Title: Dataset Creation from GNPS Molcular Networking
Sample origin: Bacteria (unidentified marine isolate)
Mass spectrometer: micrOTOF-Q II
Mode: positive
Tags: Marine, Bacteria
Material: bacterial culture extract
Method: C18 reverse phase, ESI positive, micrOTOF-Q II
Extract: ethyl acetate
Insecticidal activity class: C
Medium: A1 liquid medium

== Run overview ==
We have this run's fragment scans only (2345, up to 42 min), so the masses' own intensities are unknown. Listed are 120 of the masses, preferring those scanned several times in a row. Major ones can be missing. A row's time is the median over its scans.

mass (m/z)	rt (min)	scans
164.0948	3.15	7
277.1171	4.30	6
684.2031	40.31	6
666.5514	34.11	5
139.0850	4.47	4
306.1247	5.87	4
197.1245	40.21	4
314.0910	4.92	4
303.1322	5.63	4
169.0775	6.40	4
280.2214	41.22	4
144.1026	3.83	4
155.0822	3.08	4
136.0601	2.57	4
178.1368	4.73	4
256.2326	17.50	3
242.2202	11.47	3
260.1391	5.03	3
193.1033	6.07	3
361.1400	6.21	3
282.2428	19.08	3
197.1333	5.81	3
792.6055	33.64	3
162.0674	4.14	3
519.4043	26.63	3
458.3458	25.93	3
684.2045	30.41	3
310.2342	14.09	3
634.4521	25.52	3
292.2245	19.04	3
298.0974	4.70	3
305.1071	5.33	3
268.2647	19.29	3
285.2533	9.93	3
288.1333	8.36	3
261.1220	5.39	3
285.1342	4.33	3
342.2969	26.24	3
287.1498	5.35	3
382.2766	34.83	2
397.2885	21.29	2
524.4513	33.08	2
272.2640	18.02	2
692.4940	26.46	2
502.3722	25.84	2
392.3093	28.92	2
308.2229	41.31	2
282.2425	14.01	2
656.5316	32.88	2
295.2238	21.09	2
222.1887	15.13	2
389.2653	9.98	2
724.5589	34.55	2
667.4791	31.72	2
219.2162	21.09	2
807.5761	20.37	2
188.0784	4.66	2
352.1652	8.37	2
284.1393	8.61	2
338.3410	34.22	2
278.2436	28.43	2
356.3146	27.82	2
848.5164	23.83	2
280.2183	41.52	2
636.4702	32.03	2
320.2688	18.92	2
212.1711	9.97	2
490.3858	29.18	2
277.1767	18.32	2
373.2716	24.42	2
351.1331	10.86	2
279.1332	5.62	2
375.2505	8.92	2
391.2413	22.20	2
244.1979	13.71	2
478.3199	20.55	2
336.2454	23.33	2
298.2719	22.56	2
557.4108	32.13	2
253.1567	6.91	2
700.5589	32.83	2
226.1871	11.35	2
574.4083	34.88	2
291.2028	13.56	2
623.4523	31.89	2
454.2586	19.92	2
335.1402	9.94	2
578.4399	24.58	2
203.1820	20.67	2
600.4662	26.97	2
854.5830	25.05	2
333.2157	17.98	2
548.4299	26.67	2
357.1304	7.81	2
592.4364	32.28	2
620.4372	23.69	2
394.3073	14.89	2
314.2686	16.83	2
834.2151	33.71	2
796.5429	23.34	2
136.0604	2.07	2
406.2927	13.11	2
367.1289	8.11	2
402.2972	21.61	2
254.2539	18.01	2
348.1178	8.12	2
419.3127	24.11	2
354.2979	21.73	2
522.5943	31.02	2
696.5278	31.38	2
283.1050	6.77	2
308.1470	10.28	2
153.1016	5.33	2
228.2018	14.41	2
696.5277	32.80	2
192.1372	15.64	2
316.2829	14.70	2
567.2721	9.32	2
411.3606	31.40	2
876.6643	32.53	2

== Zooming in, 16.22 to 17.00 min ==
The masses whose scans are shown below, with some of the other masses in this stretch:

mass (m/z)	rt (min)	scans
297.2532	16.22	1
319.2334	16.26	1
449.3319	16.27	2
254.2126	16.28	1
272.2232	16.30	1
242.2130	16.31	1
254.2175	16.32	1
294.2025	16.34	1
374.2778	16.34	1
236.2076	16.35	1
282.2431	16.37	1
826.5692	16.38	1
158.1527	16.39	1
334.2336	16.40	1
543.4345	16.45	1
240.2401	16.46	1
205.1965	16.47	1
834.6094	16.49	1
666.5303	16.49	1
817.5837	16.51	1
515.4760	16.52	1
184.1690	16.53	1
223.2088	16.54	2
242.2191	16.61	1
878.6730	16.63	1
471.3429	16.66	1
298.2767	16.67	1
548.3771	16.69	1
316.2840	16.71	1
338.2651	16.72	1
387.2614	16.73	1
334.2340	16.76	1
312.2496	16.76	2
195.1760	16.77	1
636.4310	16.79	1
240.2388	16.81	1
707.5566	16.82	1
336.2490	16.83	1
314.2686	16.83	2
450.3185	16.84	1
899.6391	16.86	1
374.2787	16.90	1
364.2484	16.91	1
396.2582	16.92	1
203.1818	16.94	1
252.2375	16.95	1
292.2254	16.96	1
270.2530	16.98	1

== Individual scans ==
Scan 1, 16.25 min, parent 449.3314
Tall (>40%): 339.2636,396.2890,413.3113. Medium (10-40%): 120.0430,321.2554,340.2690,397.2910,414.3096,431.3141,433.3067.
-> C26H45N2O4+; most likely C26H44N2O4 as [M+H]+. No structure assigned.
Peak assignments: 433.3067 C25H41N2O4+ (loss of CH4); 413.3113 C26H41N2O2+ (loss of 2 H2O); 396.2890 C26H38NO2+ (loss of 2 H2O + NH3); 120.0430 C7H6NO+

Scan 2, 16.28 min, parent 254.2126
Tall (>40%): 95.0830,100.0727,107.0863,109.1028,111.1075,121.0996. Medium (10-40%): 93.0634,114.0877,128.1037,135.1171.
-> Best ion formula, uncertain: C15H28NO2+. Much of the strong signal is not assigned to this ion.

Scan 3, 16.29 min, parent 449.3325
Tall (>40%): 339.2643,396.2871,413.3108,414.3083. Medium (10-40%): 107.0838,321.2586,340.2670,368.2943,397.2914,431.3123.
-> C26H45N2O4+; most likely C26H44N2O4 as [M+H]+. No structure assigned.
Peak assignments: 413.3108 C26H41N2O2+ (loss of 2 H2O); 396.2871 C26H38NO2+ (loss of 2 H2O + NH3); 368.2943 C25H38NO+; 321.2586 C24H33+; 107.0838 C8H11+

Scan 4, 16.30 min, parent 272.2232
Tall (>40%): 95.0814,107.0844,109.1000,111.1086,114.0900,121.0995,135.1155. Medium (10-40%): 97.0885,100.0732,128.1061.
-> Composition C15H30NO3+; not identified further.
Peak assignments: 135.1155 C10H15+; 121.0995 C9H13+; 109.1000 C8H13+ (loss of C7H17NO3); 107.0844 C8H11+

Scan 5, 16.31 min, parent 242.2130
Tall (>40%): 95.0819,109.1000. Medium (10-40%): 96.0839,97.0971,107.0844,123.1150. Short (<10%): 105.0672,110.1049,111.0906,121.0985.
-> Best ion formula, uncertain: C14H28NO2+.
Peak assignments: 123.1150 C9H15+ (loss of C5H13NO2); 109.1000 C8H13+ (loss of C6H15NO2); 107.0844 C8H11+

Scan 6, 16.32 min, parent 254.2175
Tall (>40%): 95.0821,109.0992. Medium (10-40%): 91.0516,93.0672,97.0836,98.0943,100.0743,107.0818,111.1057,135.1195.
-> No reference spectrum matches. No confident formula. Small ions: 98.0943 C6H12N+.

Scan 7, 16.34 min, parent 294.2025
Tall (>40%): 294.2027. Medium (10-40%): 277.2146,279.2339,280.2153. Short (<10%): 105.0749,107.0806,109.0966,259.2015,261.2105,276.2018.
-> Best ion formula, uncertain: C15H29NNaO3+. This ion alone may not settle the call.

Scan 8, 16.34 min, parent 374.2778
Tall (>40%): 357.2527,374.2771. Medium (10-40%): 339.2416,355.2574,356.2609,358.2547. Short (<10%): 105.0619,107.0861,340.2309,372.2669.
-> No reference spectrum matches. Candidate ion formulas, none certain: C22H36N3O2+ 0.59; C20H37N3NaO2+ 0.31. If right, neutral C22H35N3O2, [M+H]+. Assuming C22H36N3O2+: fragment formulas: 357.2527 C22H33N2O2+, 339.2416 C22H31N2O+, 107.0861 C8H11+. Neutral losses: H2O + NH3 to 339.2416.

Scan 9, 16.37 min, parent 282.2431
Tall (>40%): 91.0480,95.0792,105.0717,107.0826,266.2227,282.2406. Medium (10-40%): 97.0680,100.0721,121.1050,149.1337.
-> Best ion formula, uncertain: C17H32NO2+. Much of the strong signal is not assigned to this ion.

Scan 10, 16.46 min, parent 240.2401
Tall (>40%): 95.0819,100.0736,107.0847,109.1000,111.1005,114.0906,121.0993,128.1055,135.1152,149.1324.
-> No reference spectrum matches. No confident formula.

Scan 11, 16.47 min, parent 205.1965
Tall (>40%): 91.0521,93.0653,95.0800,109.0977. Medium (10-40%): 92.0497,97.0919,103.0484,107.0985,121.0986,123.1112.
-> Best ion formula, uncertain: C15H25+. Much of the strong signal is not assigned to this ion.

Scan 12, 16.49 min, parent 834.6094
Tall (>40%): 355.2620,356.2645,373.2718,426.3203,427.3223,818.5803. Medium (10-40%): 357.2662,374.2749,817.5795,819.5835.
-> Composition C48H84NO10+; not identified further.
Peak assignments: 818.5803 C47H80NO10+ (loss of CH4); 817.5795 C48H81O10+ (loss of NH3); 426.3203 C24H44NO5+; 373.2718 C24H37O3+; 355.2620 C24H35O2+

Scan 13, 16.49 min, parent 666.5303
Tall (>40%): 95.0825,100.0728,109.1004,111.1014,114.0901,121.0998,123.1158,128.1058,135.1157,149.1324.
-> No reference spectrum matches. No confident formula. Small ions: 149.1324 C11H17+.

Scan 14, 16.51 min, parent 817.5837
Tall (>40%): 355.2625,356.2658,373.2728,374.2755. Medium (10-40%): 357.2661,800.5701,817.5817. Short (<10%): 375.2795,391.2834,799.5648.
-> Composition C48H81O10+; not identified further.
Peak assignments: 817.5817 precursor; 799.5648 C48H79O9+ (loss of H2O); 391.2834 C24H39O4+; 373.2728 C24H37O3+; 357.2661 C20H37O5+; 355.2625 C24H35O2+

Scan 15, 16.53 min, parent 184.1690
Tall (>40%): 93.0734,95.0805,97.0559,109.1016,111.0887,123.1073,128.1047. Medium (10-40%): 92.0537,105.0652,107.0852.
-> C11H22NO+; most likely C11H21NO as [M+H]+. No structure assigned. Much of the strong signal is not assigned to this ion.

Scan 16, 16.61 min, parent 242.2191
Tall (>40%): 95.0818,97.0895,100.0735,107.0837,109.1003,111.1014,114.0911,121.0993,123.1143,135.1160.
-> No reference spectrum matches. No confident formula.

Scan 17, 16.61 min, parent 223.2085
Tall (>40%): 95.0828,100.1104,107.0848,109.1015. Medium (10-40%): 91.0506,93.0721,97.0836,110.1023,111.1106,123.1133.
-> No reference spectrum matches. No confident formula. Small ions: 109.1015 C8H13+.

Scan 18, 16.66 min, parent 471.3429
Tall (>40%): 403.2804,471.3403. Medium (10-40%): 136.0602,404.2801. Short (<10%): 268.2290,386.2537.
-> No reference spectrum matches. Candidate ion formulas, none certain: C25H47N2O6+ 0.23. Neutral losses: C5H8 to 403.2804.

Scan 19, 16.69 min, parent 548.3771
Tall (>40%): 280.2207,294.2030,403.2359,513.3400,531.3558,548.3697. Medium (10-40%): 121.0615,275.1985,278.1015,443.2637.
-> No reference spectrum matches. No confident formula. Neutral losses: H2O + NH3 to 513.3400.

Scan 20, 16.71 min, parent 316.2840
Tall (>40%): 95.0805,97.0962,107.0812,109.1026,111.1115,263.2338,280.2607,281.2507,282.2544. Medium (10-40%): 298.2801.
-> Best ion formula, uncertain: C18H38NO3+.

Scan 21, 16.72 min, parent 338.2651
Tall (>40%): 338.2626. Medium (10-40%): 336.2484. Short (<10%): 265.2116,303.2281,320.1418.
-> Best ion formula, uncertain: C18H37NNaO3+. This ion alone may not settle the call.

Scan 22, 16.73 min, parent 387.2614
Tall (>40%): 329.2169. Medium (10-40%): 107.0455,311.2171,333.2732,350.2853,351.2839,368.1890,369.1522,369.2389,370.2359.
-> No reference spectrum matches. No confident formula. Neutral losses: NH3 to 370.2359, HCl to 351.2839.

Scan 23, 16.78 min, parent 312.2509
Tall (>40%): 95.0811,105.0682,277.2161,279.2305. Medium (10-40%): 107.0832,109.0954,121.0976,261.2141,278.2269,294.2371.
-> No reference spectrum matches. Candidate ion formulas, none certain: C18H34NO3+ 0.75. If right, neutral C18H33NO3, [M+H]+. Assuming C18H34NO3+: fragment formulas: 277.2161 C18H29O2+, 107.0832 C8H11+, 105.0682 C8H9+. Neutral losses: H2O to 294.2371.

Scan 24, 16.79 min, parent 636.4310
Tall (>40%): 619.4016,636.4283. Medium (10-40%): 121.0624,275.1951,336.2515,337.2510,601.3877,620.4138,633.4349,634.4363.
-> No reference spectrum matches. No confident formula. Neutral losses: NH3 to 619.4016, H2O + NH3 to 601.3877.

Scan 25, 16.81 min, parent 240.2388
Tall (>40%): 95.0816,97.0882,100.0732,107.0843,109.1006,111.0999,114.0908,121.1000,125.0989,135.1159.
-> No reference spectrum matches. No confident formula.

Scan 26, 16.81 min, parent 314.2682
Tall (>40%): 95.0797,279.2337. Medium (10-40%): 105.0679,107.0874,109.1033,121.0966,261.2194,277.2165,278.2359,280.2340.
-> Best ion formula, uncertain: C18H36NO3+. Much of the strong signal is not assigned to this ion.

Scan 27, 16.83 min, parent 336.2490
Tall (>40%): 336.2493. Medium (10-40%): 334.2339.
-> Best ion formula, uncertain: C18H35NNaO3+. This ion alone may not settle the call.

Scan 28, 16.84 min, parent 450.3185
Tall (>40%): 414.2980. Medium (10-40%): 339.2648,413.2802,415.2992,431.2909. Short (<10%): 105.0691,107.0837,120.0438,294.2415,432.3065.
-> Composition C26H44NO5+; not identified further. Class: Steroids and steroid derivatives.
Peak assignments: 432.3065 C26H42NO4+ (loss of H2O); 414.2980 C26H40NO3+ (loss of 2 H2O); 339.2648 C24H35O+; 294.2415 C18H32NO2+ (loss of C8H12O3); 120.0438 C7H6NO+; 107.0837 C8H11+; 105.0691 C8H9+

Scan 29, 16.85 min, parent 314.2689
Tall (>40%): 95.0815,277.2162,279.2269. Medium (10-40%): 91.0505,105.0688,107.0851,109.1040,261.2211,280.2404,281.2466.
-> Best ion formula, uncertain: C18H36NO3+. Much of the strong signal is not assigned to this ion.

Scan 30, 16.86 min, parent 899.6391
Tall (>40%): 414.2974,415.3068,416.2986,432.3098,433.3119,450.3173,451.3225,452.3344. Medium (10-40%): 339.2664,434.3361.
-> Composition C52H87N2O10+; not identified further.
Peak assignments: 432.3098 C26H42NO4+; 416.2986 C22H42NO6+; 414.2974 C26H40NO3+

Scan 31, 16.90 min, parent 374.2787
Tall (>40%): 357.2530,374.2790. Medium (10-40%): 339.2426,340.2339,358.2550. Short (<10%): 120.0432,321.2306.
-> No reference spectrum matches. Candidate ion formulas, none certain: C22H36N3O2+ 0.88; C20H37N3NaO2+ 0.12. If right, neutral C22H35N3O2, [M+H]+. Assuming C22H36N3O2+: assigned product ions: 357.2530 C22H33N2O2+, 340.2339 C21H30N3O+, 339.2426 C22H31N2O+, 321.2306 C22H29N2+, 120.0432 C7H6NO+. Neutral losses: NH3 to 357.2530, H2O + NH3 to 339.2426.

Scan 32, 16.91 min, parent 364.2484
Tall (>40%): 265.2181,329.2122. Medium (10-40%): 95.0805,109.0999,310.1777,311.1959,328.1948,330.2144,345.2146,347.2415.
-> Best ion formula, uncertain: C21H34NO4+.
Peak assignments: 329.2122 C21H29O3+ (loss of H2O + NH3); 311.1959 C21H27O2+ (loss of 2 H2O + NH3); 265.2181 C17H29O2+ (loss of C4H5NO2); 109.0999 C8H13+

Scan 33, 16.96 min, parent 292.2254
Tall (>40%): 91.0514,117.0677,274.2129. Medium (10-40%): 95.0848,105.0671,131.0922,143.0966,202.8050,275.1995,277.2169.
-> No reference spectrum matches. No confident formula. Neutral losses: NH3 to 275.1995, H2O to 274.2129.

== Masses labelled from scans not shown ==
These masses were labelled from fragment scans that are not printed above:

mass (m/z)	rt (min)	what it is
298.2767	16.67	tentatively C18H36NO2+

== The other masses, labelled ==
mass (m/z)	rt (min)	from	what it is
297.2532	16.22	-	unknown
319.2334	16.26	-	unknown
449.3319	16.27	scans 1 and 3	probably C26H44N2O4 [M+H]+
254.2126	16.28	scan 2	tentatively C15H28NO2+ (the spectrum may be mixed)
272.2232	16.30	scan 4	C15H30NO3+
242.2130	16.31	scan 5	tentatively C14H28NO2+
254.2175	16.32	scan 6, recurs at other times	unknown (perhaps background, or a peak's tail)
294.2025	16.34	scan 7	tentatively C15H29NNaO3+
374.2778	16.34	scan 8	unknown
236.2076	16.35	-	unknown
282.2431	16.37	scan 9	tentatively C17H32NO2+ (the spectrum may be mixed)
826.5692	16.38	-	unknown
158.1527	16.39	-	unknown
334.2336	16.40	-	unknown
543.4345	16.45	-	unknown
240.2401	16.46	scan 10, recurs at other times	unknown (perhaps background, or a peak's tail)
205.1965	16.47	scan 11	tentatively C15H25+ (the spectrum may be mixed)
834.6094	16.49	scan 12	C48H84NO10+
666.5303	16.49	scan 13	unknown
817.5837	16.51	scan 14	C48H81O10+
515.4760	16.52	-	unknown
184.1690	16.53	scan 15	probably C11H21NO [M+H]+ (the spectrum may be mixed)
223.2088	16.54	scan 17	unknown
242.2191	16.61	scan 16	unknown
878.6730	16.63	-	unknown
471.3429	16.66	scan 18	unknown
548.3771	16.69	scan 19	unknown
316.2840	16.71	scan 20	tentatively C18H38NO3+
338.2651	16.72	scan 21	tentatively C18H37NNaO3+
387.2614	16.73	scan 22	unknown
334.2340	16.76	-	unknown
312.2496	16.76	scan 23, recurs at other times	unknown (perhaps background, or a peak's tail)
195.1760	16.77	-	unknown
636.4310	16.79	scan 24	unknown
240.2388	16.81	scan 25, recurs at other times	unknown (perhaps background, or a peak's tail)
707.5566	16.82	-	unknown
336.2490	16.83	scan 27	tentatively C18H35NNaO3+
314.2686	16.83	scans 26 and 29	tentatively C18H36NO3+ (the spectrum may be mixed)
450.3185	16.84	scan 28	C26H44NO5+
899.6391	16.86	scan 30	C52H87N2O10+
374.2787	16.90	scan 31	unknown
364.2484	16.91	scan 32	tentatively C21H34NO4+
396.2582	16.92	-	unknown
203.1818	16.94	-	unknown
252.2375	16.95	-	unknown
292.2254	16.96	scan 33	unknown
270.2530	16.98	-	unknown